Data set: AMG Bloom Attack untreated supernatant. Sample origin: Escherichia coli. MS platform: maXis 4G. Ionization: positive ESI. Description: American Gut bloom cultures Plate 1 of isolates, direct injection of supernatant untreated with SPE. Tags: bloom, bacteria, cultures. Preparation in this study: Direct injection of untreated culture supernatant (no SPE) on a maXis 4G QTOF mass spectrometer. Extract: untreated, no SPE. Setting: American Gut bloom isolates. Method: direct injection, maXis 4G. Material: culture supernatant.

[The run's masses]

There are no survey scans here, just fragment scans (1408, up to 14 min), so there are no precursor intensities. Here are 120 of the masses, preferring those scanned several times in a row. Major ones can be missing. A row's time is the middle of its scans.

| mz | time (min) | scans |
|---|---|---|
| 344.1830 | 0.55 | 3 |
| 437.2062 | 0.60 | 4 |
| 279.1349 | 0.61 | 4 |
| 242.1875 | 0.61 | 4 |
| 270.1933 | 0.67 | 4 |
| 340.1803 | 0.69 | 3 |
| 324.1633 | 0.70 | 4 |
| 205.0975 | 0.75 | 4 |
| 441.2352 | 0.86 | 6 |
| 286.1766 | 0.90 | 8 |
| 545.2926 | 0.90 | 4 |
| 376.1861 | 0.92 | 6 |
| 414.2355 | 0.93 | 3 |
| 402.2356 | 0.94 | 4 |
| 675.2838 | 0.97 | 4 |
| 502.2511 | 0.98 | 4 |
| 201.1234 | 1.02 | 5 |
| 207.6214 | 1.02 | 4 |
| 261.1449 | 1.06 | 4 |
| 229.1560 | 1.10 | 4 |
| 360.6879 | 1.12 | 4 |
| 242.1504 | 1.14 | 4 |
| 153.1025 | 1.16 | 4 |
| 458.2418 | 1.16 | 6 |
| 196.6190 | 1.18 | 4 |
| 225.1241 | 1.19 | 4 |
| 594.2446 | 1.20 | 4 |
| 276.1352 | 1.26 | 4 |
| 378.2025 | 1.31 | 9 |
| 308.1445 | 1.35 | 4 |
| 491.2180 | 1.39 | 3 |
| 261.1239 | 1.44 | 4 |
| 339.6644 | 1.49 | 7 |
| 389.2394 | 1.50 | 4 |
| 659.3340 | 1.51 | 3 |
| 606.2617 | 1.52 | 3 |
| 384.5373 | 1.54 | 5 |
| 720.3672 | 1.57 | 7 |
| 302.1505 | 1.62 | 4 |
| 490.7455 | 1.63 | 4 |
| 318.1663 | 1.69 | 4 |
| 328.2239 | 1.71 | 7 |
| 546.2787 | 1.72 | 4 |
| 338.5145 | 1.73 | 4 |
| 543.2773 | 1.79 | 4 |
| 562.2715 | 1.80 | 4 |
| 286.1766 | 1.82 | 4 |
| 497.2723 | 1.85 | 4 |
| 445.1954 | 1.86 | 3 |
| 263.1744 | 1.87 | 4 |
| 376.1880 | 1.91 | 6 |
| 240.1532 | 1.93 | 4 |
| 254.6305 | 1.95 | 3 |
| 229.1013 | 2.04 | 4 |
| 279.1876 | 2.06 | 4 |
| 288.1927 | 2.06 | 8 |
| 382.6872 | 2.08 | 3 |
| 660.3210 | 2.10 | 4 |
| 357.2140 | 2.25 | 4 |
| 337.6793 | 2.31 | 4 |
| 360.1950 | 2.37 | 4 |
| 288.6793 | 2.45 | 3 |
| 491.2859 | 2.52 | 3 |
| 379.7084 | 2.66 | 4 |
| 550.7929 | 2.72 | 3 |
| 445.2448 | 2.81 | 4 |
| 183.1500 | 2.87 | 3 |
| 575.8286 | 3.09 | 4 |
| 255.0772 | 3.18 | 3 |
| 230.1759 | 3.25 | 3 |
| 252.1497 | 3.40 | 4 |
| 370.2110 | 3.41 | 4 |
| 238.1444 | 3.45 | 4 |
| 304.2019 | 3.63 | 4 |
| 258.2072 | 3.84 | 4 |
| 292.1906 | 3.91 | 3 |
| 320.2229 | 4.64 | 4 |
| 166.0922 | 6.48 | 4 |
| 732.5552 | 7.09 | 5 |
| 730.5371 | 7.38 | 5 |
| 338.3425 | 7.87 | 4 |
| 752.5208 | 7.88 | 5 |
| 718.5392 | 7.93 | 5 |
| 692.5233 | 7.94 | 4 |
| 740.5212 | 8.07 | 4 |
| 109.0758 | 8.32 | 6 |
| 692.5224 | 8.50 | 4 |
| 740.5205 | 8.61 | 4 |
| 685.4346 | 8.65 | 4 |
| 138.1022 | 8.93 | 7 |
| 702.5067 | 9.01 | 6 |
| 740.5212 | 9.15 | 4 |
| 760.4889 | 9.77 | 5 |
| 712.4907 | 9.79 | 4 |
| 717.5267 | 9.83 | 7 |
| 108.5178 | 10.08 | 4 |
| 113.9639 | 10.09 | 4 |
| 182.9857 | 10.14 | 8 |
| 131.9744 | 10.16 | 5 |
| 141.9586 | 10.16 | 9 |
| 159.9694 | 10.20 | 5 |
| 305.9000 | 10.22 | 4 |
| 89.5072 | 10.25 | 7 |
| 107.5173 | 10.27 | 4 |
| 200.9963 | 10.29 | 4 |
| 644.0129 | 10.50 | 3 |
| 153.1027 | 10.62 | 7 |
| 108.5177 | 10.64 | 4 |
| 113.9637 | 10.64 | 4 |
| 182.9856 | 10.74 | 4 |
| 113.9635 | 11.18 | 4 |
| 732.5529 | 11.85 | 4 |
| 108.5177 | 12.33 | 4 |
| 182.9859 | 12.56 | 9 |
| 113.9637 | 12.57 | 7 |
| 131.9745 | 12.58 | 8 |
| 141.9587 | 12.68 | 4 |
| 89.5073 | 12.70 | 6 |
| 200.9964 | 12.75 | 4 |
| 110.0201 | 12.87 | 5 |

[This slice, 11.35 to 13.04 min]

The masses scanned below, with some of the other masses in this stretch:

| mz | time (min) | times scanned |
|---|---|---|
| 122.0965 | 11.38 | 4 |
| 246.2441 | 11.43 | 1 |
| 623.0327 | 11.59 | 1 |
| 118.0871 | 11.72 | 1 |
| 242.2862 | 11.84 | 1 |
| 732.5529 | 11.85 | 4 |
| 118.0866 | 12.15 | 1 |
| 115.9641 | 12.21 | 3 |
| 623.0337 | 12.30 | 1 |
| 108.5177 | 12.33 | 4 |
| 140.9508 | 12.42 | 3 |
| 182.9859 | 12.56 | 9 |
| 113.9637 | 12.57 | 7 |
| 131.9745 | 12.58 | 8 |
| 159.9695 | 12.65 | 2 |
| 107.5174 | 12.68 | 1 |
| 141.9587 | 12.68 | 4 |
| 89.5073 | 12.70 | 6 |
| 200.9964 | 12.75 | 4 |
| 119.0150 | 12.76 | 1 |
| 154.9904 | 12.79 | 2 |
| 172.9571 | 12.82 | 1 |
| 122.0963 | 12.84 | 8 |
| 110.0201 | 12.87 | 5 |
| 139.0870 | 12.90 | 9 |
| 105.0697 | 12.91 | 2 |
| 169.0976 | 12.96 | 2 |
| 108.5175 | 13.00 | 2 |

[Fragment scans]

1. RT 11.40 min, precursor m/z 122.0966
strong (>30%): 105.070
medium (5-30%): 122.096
Composition C8H12N+; not identified further. Confidence 1.00.
Peaks:
  105.070: C8H9+
  122.096: precursor

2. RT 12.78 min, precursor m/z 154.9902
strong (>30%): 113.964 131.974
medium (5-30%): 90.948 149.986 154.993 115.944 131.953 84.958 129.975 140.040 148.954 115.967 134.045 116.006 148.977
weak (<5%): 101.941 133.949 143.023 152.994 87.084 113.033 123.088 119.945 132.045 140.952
Reads as inorganic or metal-containing ion. Confidence 0.80.

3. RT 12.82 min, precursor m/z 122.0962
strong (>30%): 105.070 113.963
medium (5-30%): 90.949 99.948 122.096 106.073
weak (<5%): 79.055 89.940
Composition C8H12N+; not identified further. Confidence 0.96. Class: Benzene and substituted derivatives. This scan alone may not settle the call.
Peaks:
  79.055: C6H7+
  105.070: C8H9+
  122.096: precursor

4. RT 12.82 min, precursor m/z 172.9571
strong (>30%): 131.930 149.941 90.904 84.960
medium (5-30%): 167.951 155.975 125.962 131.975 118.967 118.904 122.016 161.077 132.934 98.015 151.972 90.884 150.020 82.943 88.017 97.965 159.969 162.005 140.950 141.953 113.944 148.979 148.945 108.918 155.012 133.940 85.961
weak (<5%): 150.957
Reads as inorganic or metal-containing ion. This scan alone may not settle the call. Confidence 0.78.

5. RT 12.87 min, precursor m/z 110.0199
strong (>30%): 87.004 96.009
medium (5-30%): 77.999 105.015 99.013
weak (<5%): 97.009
Reads as inorganic or metal-containing ion. Confidence 0.81.

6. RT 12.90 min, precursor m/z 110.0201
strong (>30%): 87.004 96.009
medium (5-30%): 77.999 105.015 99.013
Reads as inorganic or metal-containing ion. This scan alone may not settle the call. Confidence 0.80.

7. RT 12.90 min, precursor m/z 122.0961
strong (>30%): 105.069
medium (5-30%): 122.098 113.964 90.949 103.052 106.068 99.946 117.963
Composition C8H12N+; not identified further. Confidence 0.96. Class: Benzene and substituted derivatives. This scan alone may not settle the call.
Peaks:
  105.069: C8H9+

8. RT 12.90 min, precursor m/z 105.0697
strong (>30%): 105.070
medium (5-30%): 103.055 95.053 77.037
Composition C8H9+; not identified further. This scan alone may not settle the call.

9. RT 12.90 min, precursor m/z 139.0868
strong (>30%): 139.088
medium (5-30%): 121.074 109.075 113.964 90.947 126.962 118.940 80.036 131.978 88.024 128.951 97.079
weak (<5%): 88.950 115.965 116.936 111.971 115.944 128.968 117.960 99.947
Ion C7H11N2O+, likely [M+H]+ of C7H10N2O; structure open.

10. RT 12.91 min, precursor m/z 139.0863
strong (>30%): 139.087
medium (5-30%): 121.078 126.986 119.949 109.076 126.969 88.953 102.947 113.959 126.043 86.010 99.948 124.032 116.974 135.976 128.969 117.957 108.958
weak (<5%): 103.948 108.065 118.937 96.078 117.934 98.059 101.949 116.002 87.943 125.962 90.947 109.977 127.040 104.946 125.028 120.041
Composition C7H11N2O+; not identified further. This scan alone may not settle the call.

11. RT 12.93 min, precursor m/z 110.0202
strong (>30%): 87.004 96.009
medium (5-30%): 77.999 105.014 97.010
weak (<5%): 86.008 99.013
Reads as inorganic or metal-containing ion. This scan alone may not settle the call. Confidence 0.80.

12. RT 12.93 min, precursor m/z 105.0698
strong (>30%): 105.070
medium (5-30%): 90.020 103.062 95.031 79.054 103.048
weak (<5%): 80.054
Composition C8H9+; not identified further. This scan alone may not settle the call.

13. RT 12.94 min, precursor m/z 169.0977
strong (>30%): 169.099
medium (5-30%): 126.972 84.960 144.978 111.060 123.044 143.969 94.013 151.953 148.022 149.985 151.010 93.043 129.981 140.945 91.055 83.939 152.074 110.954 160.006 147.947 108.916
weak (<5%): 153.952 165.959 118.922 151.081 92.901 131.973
Ion C8H13N2O2+, likely [M+H]+ of C8H12N2O2; structure open.

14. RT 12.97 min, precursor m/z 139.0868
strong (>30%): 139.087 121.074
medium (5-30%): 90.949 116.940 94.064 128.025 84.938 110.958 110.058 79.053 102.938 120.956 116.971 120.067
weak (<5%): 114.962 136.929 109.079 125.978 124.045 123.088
Ion C7H11N2O+, likely [M+H]+ of C7H10N2O; structure open.

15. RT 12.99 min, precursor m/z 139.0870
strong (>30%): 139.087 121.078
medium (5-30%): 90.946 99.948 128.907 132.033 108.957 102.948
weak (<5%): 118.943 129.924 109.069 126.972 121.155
Ion C7H11N2O+, likely [M+H]+ of C7H10N2O; structure open.

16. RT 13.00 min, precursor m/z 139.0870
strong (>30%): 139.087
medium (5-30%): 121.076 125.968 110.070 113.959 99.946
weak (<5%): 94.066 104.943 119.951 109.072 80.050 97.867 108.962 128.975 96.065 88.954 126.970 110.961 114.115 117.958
Ion C7H11N2O+, likely [M+H]+ of C7H10N2O; structure open.

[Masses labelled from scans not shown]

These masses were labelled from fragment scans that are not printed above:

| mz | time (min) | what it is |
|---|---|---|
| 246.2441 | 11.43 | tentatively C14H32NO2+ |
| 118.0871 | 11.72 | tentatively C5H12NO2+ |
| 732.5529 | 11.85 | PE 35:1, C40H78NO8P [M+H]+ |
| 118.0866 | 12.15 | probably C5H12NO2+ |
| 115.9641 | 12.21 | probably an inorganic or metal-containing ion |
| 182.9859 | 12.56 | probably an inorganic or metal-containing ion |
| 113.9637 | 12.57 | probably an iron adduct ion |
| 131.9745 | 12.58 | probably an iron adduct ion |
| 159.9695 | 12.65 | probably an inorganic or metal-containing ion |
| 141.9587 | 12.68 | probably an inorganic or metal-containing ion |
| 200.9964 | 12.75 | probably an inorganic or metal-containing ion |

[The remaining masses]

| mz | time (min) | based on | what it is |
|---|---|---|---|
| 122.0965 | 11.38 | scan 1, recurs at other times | C8H12N+ (perhaps background, or a peak's tail) |
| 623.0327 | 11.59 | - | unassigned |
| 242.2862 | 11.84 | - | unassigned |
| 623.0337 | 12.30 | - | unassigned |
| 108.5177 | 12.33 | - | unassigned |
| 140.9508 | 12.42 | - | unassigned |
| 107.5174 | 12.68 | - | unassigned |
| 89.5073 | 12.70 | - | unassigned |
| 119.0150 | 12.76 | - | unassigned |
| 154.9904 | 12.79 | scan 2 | probably an inorganic or metal-containing ion |
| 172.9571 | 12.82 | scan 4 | probably an inorganic or metal-containing ion |
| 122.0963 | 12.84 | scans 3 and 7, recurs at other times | probably C8H12N+ (perhaps background, or a peak's tail) |
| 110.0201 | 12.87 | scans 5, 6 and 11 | probably an inorganic or metal-containing ion |
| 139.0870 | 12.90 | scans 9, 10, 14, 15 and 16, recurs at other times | probably C7H10N2O [M+H]+ (perhaps background, or a peak's tail) |
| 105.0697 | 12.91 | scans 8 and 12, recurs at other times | probably C8H9+ (perhaps background, or a peak's tail) |
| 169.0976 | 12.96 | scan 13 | probably C8H12N2O2 [M+H]+ |
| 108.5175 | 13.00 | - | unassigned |